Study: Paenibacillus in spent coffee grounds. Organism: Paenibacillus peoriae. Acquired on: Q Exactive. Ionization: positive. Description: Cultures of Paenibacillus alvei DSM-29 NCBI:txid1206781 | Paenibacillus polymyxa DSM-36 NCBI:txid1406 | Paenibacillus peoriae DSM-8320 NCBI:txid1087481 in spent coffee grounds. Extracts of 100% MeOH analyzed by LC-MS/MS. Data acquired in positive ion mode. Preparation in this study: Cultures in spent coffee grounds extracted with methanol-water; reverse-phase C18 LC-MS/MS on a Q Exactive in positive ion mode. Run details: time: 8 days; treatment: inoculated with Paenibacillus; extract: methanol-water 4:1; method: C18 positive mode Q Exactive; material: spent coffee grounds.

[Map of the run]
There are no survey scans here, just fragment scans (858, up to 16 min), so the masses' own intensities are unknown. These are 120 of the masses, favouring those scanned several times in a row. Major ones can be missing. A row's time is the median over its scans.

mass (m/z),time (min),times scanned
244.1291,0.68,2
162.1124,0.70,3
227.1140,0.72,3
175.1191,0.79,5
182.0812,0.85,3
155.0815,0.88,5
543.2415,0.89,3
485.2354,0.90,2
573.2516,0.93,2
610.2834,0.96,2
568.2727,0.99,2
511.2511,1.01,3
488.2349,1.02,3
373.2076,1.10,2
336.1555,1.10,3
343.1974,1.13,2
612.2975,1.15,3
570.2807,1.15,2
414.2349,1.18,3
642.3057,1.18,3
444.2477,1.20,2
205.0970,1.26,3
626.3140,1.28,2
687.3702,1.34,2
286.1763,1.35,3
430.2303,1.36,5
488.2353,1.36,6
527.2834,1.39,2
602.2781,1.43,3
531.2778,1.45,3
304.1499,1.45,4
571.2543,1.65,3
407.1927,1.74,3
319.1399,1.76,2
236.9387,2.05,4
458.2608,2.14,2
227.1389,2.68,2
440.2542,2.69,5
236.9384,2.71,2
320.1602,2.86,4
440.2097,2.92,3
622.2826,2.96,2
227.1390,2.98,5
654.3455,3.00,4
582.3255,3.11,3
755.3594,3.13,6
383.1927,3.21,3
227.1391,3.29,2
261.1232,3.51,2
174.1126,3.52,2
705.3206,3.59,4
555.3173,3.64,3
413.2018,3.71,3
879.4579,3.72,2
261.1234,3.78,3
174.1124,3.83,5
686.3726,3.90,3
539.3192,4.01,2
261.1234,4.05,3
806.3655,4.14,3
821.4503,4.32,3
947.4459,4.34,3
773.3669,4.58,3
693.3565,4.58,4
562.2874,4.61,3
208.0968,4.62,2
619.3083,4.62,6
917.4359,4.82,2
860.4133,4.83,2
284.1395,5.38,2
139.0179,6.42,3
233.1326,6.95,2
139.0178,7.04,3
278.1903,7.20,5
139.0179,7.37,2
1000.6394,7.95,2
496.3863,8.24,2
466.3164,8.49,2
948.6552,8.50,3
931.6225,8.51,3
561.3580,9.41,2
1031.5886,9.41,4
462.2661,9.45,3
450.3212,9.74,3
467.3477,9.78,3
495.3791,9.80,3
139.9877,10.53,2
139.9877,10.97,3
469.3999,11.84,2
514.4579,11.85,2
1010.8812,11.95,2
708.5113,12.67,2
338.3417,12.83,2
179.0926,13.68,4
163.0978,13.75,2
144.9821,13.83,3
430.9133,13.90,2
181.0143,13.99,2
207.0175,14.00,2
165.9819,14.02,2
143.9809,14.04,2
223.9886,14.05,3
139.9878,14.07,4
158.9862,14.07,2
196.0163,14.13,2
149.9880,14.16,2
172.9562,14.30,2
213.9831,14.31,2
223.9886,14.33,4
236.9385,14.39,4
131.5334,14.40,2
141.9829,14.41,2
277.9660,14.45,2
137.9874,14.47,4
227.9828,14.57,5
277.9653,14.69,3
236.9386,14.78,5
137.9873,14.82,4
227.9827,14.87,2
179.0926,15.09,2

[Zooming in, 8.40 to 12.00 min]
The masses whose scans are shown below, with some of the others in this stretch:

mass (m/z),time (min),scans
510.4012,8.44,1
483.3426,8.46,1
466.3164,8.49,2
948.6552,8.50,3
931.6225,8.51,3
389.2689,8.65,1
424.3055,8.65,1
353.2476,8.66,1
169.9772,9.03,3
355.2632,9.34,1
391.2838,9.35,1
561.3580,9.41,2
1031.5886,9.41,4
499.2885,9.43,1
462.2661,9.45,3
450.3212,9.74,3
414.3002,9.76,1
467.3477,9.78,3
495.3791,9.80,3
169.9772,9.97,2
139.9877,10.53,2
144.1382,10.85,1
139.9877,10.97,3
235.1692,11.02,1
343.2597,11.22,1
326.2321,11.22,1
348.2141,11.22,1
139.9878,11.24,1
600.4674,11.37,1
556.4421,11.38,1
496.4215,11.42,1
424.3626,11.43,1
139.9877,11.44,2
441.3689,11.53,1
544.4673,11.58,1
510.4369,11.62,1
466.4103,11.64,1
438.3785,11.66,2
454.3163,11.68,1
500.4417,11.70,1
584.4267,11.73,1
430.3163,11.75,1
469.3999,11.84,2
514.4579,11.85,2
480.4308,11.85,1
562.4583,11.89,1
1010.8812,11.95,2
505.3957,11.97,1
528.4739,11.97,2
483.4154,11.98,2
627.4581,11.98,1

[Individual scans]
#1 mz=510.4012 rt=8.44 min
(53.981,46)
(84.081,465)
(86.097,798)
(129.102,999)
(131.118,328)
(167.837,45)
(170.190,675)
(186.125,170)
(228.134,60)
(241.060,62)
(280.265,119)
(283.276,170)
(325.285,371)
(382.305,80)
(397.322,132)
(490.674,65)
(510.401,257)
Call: Likely formula C27H51N5O4 ([M+H]+, ion C27H52N5O4+). Likely class: Carboxylic acids and derivatives.
Assigned peaks: 84.081 C5H10N+ | 86.097 C5H12N+ | 129.102 C6H13N2O+ | 131.118 C6H15N2O+ | 170.190 C11H24N+ | 186.125 C8H16N3O2+ | 228.134 C10H18N3O3+ | 283.276 C17H35N2O+ | 325.285 C19H37N2O2+ | 397.322 C26H41N2O+ | 510.401 C27H52N5O4+ (precursor)

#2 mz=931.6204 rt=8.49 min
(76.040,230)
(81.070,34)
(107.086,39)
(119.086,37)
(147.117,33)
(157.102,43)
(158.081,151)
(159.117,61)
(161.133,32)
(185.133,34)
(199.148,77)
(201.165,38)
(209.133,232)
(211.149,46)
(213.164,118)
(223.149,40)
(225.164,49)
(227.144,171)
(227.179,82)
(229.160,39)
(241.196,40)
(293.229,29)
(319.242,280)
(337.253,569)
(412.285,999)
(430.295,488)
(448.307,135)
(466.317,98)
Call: Ion formula C52H87N2O12+; adduct and structure open. Likely class: Steroids and steroid derivatives.
Assigned peaks: 76.040 C2H6NO2+ | 157.102 C12H13+ | 158.081 C7H12NO3+ | 159.117 C12H15+ | 199.148 C15H19+ | 209.133 C16H17+ | 211.149 C16H19+ | 213.164 C16H21+ | 223.149 C17H19+ | 225.164 C17H21+ | 227.144 C16H19O+ | 241.196 C18H25+ | 319.242 C24H31+ | 337.253 C24H33O+ | 412.285 C26H38NO3+ | 430.295 C26H40NO4+ | 448.307 C26H42NO5+ | 466.317 C26H44NO6+

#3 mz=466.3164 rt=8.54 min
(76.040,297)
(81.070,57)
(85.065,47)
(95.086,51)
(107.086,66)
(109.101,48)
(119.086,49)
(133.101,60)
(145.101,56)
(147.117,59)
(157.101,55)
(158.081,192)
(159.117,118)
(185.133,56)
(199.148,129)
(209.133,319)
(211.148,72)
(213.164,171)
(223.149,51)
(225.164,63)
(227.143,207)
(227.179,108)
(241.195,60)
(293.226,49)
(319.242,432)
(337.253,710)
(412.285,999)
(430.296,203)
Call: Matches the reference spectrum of glycocholic acid. Formula C26H43NO6, ion [M+H]+, structure CC(CCC(=O)NCC(=O)O)C1CCC2C3C(O)CC4CC(O)CCC4(C)C3CC(O)C12C. Belongs to Steroids and steroid derivatives.
Assigned peaks: 76.040 C2H6NO2+ | 81.070 C6H9+ | 85.065 C5H9O+ | 95.086 C7H11+ | 107.086 C8H11+ | 109.101 C8H13+ | 119.086 C9H11+ | 133.101 C10H13+ | 145.101 C11H13+ | 147.117 C11H15+ | 157.101 C12H13+ | 158.081 C7H12NO3+ (*C(C)CCC(=O)NCC(=O)O) | 159.117 C12H15+ | 185.133 C14H17+ | 199.148 C15H19+ | 209.133 C16H17+ | 211.148 C16H19+ | 213.164 C16H21+ | 223.149 C17H19+ | 225.164 C17H21+ | 227.143 C16H19O+ | 227.179 C17H23+ | 241.195 C18H25+ | 319.242 C24H31+ | 337.253 C24H33O+ | 412.285 C26H38NO3+ loss of 3 H2O | 430.296 C26H40NO4+ loss of 2 H2O

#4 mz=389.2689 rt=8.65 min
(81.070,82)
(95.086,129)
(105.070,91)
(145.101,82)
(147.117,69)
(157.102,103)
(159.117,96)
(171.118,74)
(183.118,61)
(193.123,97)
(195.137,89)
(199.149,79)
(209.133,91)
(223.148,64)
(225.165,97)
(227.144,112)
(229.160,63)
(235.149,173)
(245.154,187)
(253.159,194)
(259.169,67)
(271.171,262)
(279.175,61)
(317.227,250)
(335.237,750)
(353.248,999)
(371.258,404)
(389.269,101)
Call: Ion formula C24H37O4+; adduct and structure open. Likely class: Steroids and steroid derivatives.
Assigned peaks: 81.070 C6H9+ | 95.086 C7H11+ | 105.070 C8H9+ | 145.101 C11H13+ | 147.117 C11H15+ | 157.102 C12H13+ | 159.117 C12H15+ | 171.118 C13H15+ | 183.118 C14H15+ | 193.123 C12H17O2+ | 199.149 C15H19+ | 209.133 C16H17+ | 225.165 C17H21+ | 227.144 C16H19O+ | 245.154 C16H21O2+ | 259.169 C17H23O2+ | 317.227 C24H29+ | 335.237 C24H31O+ loss of 3 H2O | 353.248 C24H33O2+ loss of 2 H2O | 371.258 C24H35O3+ loss of H2O | 389.269 C24H37O4+ (precursor)

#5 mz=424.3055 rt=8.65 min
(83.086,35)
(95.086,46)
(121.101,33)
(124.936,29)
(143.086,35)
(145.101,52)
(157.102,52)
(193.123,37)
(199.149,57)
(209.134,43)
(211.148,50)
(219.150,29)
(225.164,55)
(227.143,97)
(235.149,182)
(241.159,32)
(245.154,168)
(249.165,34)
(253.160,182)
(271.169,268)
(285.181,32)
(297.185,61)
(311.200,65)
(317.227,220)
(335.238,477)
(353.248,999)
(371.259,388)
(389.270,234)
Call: [M+NH4]+ of C24H38O5; best candidate, uncertain: 7-Ketodeoxycholic acid, CC(CCC(=O)O)C1CCC2C3C(=O)CC4CC(O)CCC4(C)C3CC(O)C12C. Likely class: Steroids and steroid derivatives.
Candidates for C24H38O5 [M+NH4]+, with the chance of each: 0.65 7-Ketodeoxycholic acid, CC(CCC(=O)O)C1CCC2C3C(=O)CC4CC(O)CCC4(C)C3CC(O)C12C | 0.35 not listed
Assigned peaks: 95.086 C7H11+ | 145.101 C11H13+ | 157.102 C12H13+ | 199.149 C15H19+ | 209.134 C16H17+ | 211.148 C16H19+ | 225.164 C17H21+ | 227.143 C16H19O+ | 311.200 C21H27O2+ | 335.238 C24H31O+ | 353.248 C24H33O2+ | 371.259 C24H35O3+ loss of 2 H2O + NH3 | 389.270 C24H37O4+ loss of H2O + NH3

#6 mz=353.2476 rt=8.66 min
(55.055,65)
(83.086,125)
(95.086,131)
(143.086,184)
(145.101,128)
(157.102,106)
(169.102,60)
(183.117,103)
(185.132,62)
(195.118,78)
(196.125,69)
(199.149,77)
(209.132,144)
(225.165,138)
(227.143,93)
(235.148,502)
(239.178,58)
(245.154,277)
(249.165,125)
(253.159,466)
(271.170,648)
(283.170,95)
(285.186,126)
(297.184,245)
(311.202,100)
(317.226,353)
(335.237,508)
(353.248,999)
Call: Ion formula C24H33O2+; adduct and structure open. Likely class: Steroids and steroid derivatives.
Assigned peaks: 55.055 C4H7+ | 83.086 C6H11+ | 95.086 C7H11+ | 143.086 C11H11+ | 145.101 C11H13+ | 157.102 C12H13+ | 169.102 C13H13+ | 183.117 C14H15+ | 185.132 C14H17+ | 196.125 C15H16+• | 199.149 C15H19+ | 209.132 C16H17+ | 225.165 C17H21+ | 227.143 C16H19O+ | 235.148 C18H19+ | 245.154 C16H21O2+ | 253.159 C18H21O+ | 271.170 C18H23O2+ loss of C6H10 | 283.170 C19H23O2+ loss of C5H10 | 285.186 C19H25O2+ loss of C5H8 | 311.202 C21H27O2+ loss of C3H6 | 317.226 C24H29+ loss of 2 H2O | 335.237 C24H31O+ loss of H2O | 353.248 C24H33O2+ (precursor)

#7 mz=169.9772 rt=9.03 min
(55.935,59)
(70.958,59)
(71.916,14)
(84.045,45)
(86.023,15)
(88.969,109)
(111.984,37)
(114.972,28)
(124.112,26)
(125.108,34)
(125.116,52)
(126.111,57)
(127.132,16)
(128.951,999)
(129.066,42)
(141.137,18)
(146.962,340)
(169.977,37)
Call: Likely inorganic or metal-containing ion.

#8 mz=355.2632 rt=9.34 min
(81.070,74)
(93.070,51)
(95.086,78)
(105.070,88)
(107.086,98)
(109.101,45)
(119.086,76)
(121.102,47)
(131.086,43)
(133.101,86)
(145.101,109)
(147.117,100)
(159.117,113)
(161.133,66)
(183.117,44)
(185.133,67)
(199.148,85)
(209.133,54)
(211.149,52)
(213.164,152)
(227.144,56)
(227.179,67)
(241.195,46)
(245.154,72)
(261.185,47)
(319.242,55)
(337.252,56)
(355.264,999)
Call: Ion formula C24H35O2+; adduct and structure open. Likely class: Steroids and steroid derivatives.
Assigned peaks: 81.070 C6H9+ | 93.070 C7H9+ | 95.086 C7H11+ | 105.070 C8H9+ | 107.086 C8H11+ | 109.101 C8H13+ | 119.086 C9H11+ | 121.102 C9H13+ | 131.086 C10H11+ | 133.101 C10H13+ | 145.101 C11H13+ | 147.117 C11H15+ | 159.117 C12H15+ | 161.133 C12H17+ | 183.117 C14H15+ | 185.133 C14H17+ | 199.148 C15H19+ | 209.133 C16H17+ | 211.149 C16H19+ | 213.164 C16H21+ | 227.144 C16H19O+ | 227.179 C17H23+ | 241.195 C18H25+ | 245.154 C16H21O2+ | 261.185 C17H25O2+ loss of C7H10 | 319.242 C24H31+ loss of 2 H2O | 337.252 C24H33O+ loss of H2O | 355.264 C24H35O2+ (precursor)

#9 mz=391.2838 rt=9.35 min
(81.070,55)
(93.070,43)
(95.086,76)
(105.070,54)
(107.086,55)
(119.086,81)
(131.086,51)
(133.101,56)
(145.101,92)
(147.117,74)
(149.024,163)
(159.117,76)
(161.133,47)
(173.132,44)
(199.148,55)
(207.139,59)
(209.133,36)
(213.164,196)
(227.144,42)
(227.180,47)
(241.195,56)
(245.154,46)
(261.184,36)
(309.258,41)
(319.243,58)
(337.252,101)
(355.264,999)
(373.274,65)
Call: C24H40O5, seen as [M+H-H2O]+. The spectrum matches cholic acid, CC(CCC(=O)O)C1CCC2C3C(O)CC4CC(O)CCC4(C)C3CC(O)C12C (MSI level 2). Compound class: Lipids and lipid-like molecules / Steroids and steroid derivatives.
Assigned peaks: 81.070 C6H9+ | 93.070 C7H9+ | 95.086 C7H11+ | 105.070 C8H9+ | 107.086 C8H11+ | 119.086 C9H11+ | 131.086 C10H11+ | 133.101 C10H13+ | 145.101 C11H13+ | 147.117 C11H15+ | 149.024 C8H5O3+ | 159.117 C12H15+ | 161.133 C12H17+ | 173.132 C13H17+ | 199.148 C15H19+ | 213.164 C16H21+ | 227.180 C17H23+ | 241.195 C18H25+ | 245.154 C16H21O2+ | 309.258 C23H33+ | 319.243 C24H31+ | 337.252 C24H33O+ loss of 3 H2O | 355.264 C24H35O2+ loss of 2 H2O | 373.274 C24H37O3+ loss of H2O

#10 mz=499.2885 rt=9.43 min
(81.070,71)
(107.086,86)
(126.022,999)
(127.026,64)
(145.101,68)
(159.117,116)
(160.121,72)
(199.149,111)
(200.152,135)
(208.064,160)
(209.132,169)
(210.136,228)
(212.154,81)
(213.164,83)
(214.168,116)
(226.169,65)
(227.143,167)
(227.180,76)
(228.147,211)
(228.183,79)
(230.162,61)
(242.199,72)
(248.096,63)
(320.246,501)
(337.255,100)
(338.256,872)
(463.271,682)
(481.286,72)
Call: Low-mass fragments fit 159.117 C12H15+, 145.101 C11H13+, 107.086 C8H11+, 81.070 C6H9+.

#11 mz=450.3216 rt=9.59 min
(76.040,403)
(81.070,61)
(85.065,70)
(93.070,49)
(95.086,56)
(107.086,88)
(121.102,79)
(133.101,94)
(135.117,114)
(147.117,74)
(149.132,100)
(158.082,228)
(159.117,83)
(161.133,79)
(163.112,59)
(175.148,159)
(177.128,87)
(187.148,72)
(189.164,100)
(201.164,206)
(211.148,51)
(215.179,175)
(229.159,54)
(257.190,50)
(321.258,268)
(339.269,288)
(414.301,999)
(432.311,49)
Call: Level 2: Glycoursodeoxycholic acid | C26H43NO5 | [M+H]+ | CC(CCC(=O)NCC(=O)O)C1CCC2C3C(O)CC4CC(O)CCC4(C)C3CCC12C. (Lipids and lipid-like molecules > Steroids and steroid derivatives).
Assigned peaks: 76.040 C2H6NO2+ | 81.070 C6H9+ | 85.065 C5H9O+ | 93.070 C7H9+ | 95.086 C7H11+ | 107.086 C8H11+ | 121.102 C9H13+ | 133.101 C10H13+ | 135.117 C10H15+ | 147.117 C11H15+ | 149.132 C11H17+ | 158.082 C7H12NO3+ (*C(C)CCC(=O)NCC(=O)O) | 159.117 C12H15+ | 161.133 C12H17+ | 163.112 C11H15O+ | 175.148 C13H19+ | 177.128 C12H17O+ | 187.148 C14H19+ | 189.164 C14H21+ | 201.164 C15H21+ | 211.148 C16H19+ | 215.179 C16H23+ | 229.159 C16H21O+ | 257.190 C18H25O+ | 321.258 C24H33+ | 339.269 C24H35O+ | 414.301 C26H40NO3+ loss of 2 H2O | 432.311 C26H42NO4+ loss of H2O

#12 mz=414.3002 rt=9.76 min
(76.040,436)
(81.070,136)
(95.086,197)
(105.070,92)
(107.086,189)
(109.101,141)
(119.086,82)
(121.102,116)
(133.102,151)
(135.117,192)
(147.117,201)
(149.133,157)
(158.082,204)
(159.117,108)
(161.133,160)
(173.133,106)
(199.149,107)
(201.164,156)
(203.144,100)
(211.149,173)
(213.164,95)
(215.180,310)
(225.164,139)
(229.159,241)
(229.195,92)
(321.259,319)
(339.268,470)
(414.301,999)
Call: Elutes with scan 11, and together they fit one molecule, C26H43NO5, as [M+H]+ there and [M+H-2H2O]+ here. That would make the ion C26H40NO3+.
Assigned peaks: 76.040 C2H6NO2+ | 81.070 C6H9+ | 95.086 C7H11+ | 105.070 C8H9+ | 107.086 C8H11+ | 109.101 C8H13+ | 119.086 C9H11+ | 121.102 C9H13+ | 133.102 C10H13+ | 135.117 C10H15+ | 147.117 C11H15+ | 149.133 C11H17+ | 158.082 C7H12NO3+ | 159.117 C12H15+ | 161.133 C12H17+ | 173.133 C13H17+ | 199.149 C15H19+ | 201.164 C15H21+ | 203.144 C14H19O+ | 211.149 C16H19+ | 213.164 C16H21+ | 215.180 C16H23+ | 225.164 C17H21+ | 229.159 C16H21O+ | 229.195 C17H25+ | 339.268 C24H35O+ loss of C2H5NO2 | 414.301 C26H40NO3+ (precursor)

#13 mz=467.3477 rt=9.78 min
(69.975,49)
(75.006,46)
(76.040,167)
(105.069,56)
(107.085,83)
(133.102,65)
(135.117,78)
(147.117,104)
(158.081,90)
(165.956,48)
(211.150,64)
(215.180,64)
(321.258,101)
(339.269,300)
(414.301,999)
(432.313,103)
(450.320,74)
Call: Appears at about the same time as scan 11, and the two masses fit one molecule, C26H43NO5, as [M+H]+ there and [M+NH4]+ here. The ion is then C26H47N2O5+.
Candidates for C26H43NO5 [M+NH4]+, with the chance of each: 0.10 Glycohyodeoxycholic acid, CC(CCC(=O)NCC(=O)O)C1CCC2C3CC(O)C4CC(O)CCC4(C)C3CCC12C | 0.09 Glycoursodeoxycholic acid, CC(CCC(=O)NCC(=O)O)C1CCC2C3C(O)CC4CC(O)CCC4(C)C3CCC12C | 0.07 glycodeoxycholic acid, CC(CCC(=O)NCC(=O)O)C1CCC2C3CCC4CC(O)CCC4(C)C3CC(O)C12C | 0.74 not listed
Assigned peaks: 76.040 C2H6NO2+ | 105.069 C8H9+ | 107.085 C8H11+ | 133.102 C10H13+ | 135.117 C10H15+ | 147.117 C11H15+ | 158.081 C7H12NO3+ | 215.180 C16H23+ | 321.258 C24H33+ | 339.269 C24H35O+ | 414.301 C26H40NO3+ loss of 2 H2O + NH3

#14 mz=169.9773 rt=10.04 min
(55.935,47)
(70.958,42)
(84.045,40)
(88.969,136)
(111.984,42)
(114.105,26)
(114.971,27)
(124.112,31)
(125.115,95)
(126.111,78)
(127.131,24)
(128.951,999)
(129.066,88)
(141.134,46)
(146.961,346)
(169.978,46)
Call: Likely inorganic or metal-containing ion.

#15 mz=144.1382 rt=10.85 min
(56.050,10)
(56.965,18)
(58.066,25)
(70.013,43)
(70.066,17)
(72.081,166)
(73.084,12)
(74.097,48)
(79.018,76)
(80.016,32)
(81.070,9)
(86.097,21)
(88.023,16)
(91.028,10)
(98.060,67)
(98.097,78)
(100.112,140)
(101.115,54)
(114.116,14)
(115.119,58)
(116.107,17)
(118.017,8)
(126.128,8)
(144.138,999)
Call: Likely formula C8H17NO ([M+H]+, ion C8H18NO+).
Candidates for C8H17NO [M+H]+, with the chance of each: 0.26 3-(diethylamino)butan-2-one, CCN(CC)C(C)C(C)=O | 0.74 not listed
Assigned peaks: 56.050 C3H6N+ loss of C5H12O | 58.066 C3H8N+ loss of C5H10O | 70.066 C4H8N+ loss of C4H10O | 72.081 C4H10N+ loss of C4H8O | 74.097 C4H12N+ loss of C4H6O | 81.070 C6H9+ | 86.097 C5H12N+ loss of C3H6O | 98.097 C6H12N+ loss of C2H6O | 100.112 C6H14N+ loss of C2H4O | 116.107 C6H14NO+ loss of C2H4 | 126.128 C8H16N+ loss of H2O | 144.138 C8H18NO+ (precursor)

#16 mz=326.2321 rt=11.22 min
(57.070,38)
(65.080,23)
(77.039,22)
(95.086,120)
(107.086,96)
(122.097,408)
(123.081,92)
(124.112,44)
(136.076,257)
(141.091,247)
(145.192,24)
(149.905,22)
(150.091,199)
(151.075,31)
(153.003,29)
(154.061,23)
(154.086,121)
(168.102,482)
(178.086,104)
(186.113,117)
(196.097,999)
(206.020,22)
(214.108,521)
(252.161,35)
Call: Likely formula C18H31NO4 ([M+H]+, ion C18H32NO4+).
Assigned peaks: 95.086 C7H11+ | 107.086 C8H11+ | 122.097 C8H12N+ | 123.081 C8H11O+ | 124.112 C8H14N+ | 136.076 C8H10NO+ | 141.091 C8H13O2+ | 150.091 C9H12NO+ | 154.086 C8H12NO2+ | 168.102 C9H14NO2+ | 178.086 C10H12NO2+ | 186.113 C9H16NO3+ | 196.097 C10H14NO3+ | 214.108 C10H16NO4+

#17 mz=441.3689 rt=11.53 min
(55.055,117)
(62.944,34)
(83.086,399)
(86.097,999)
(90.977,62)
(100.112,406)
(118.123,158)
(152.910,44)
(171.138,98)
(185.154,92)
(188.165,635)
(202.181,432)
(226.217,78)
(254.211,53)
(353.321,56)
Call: Tentative composition C25H49N2O4+.
Candidates for C25H48N2O4 [M+H]+, with the chance of each: 0.11 CCCCCCCCCCCCCCC(=O)NC(CC(C)C)C(=O)NC1CCOC1O | 0.89 not listed
Assigned peaks: 55.055 C4H7+ | 83.086 C6H11+ | 86.097 C5H12N+ | 100.112 C6H14N+ | 118.123 C6H16NO+ | 171.138 C10H19O2+ | 185.154 C11H21O2+ | 188.165 C10H22NO2+ | 202.181 C11H24NO2+ | 226.217 C14H28NO+ | 254.211 C15H28NO2+

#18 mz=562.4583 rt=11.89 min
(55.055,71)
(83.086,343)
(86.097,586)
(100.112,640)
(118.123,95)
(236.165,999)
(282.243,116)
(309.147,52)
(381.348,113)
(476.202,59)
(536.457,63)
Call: Formula candidates: C33H60N3O4+ 0.21; C31H65NO5P+ 0.15. Low-mass fragments fit 118.123 C6H16NO+, 100.112 C6H14N+, 86.097 C5H12N+, 83.086 C6H11+, 55.055 C4H7+. Often a marker: 86.097 (leucine or isoleucine immonium); isomers are possible.

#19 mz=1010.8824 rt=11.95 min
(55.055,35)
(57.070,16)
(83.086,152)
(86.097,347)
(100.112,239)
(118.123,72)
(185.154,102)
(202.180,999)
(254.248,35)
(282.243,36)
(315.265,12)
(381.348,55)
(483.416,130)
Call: Low-mass fragments fit 118.123 C6H16NO+, 100.112 C6H14N+, 86.097 C5H12N+, 83.086 C6H11+. Often a marker: 86.097 (leucine or isoleucine immonium); isomers are possible.

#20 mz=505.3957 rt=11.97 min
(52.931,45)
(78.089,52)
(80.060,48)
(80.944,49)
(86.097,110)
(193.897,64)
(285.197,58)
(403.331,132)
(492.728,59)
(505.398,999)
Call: Tentative composition C28H54N2NaO4+. This ion alone may not settle the call.

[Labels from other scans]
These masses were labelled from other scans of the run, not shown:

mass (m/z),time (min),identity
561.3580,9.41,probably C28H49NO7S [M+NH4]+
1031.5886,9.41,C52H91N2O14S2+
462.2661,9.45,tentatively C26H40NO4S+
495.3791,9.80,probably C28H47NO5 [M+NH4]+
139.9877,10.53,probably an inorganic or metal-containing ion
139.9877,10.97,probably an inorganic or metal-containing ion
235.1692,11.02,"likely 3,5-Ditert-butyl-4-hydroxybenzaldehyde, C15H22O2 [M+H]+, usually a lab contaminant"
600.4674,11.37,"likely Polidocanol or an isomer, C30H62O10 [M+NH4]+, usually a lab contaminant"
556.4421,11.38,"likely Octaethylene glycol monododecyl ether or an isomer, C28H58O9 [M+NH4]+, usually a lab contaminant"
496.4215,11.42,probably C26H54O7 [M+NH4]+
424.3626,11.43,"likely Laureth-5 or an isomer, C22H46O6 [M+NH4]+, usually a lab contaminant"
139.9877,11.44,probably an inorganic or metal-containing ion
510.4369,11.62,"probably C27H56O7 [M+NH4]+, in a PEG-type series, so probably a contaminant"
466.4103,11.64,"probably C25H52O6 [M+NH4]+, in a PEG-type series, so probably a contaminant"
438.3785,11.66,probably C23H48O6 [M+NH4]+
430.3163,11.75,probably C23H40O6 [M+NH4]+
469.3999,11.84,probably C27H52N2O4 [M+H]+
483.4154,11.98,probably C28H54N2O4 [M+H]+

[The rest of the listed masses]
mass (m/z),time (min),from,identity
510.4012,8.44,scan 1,probably C27H51N5O4 [M+H]+
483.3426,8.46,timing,probably [M+NH4]+ of the molecule that gives 466.3164 (putatively glycocholic acid)
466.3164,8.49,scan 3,"putatively glycocholic acid, C26H43NO6 [M+H]+"
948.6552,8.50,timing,probably [2M+NH4]+ of the molecule that gives 466.3164 (putatively glycocholic acid)
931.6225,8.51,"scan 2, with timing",probably [2M+H]+ of the molecule that gives 466.3164 (putatively glycocholic acid)
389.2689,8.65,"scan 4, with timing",probably [M+H-H2O]+ of the molecule that gives 424.3055 (tentatively 7-Ketodeoxycholic acid)
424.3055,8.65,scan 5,"tentatively 7-Ketodeoxycholic acid, C24H38O5 [M+NH4]+"
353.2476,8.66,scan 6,C24H33O2+
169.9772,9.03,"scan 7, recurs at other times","probably an inorganic or metal-containing ion (perhaps background, or a peak's tail)"
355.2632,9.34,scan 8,C24H35O2+
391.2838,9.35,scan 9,"putatively cholic acid, C24H40O5 [M+H-H2O]+"
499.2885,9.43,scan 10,unassigned
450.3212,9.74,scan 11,"putatively Glycoursodeoxycholic acid, C26H43NO5 [M+H]+"
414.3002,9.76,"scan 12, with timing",probably [M+H-2H2O]+ of the molecule that gives 450.3212 (putatively Glycoursodeoxycholic acid)
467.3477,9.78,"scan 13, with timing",probably [M+NH4]+ of the molecule that gives 450.3212 (putatively Glycoursodeoxycholic acid)
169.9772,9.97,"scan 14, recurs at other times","probably an inorganic or metal-containing ion (perhaps background, or a peak's tail)"
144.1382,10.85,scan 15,probably C8H17NO [M+H]+
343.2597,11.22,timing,probably [M+NH4]+ of the molecule that gives 326.2321 (C18H31NO4)
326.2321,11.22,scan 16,probably C18H31NO4 [M+H]+
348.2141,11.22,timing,probably [M+Na]+ of the molecule that gives 326.2321 (C18H31NO4)
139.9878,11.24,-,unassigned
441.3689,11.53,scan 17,tentatively C25H49N2O4+
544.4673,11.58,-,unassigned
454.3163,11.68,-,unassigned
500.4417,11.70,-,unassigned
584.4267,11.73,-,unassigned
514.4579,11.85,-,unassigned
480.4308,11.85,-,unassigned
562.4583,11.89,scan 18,unassigned
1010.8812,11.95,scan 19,unassigned
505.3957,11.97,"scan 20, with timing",probably [M+Na]+ of the molecule that gives 483.4154 (C28H54N2O4)
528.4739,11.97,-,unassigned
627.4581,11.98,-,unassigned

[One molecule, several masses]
- At 8.49 min, 4 masses probably come from one molecule, putatively glycocholic acid (C26H43NO6): 466.3164 [M+H]+, 483.3426 [M+NH4]+, 931.6225 [2M+H]+ and 948.6552 [2M+NH4]+.
- At 8.65 min, 2 masses probably come from one molecule, tentatively 7-Ketodeoxycholic acid (C24H38O5): 424.3055 [M+NH4]+ and 389.2689 [M+H-H2O]+.
- At 9.74 min, 3 masses probably come from one molecule, putatively Glycoursodeoxycholic acid (C26H43NO5): 450.3212 [M+H]+, 467.3477 [M+NH4]+ and 414.3002 [M+H-2H2O]+.
- At 11.22 min, 3 masses probably come from one molecule, C18H31NO4: 326.2321 [M+H]+, 348.2141 [M+Na]+ and 343.2597 [M+NH4]+.
- At 11.98 min, 2 masses probably come from one molecule, C28H54N2O4: 483.4154 [M+H]+ and 505.3957 [M+Na]+.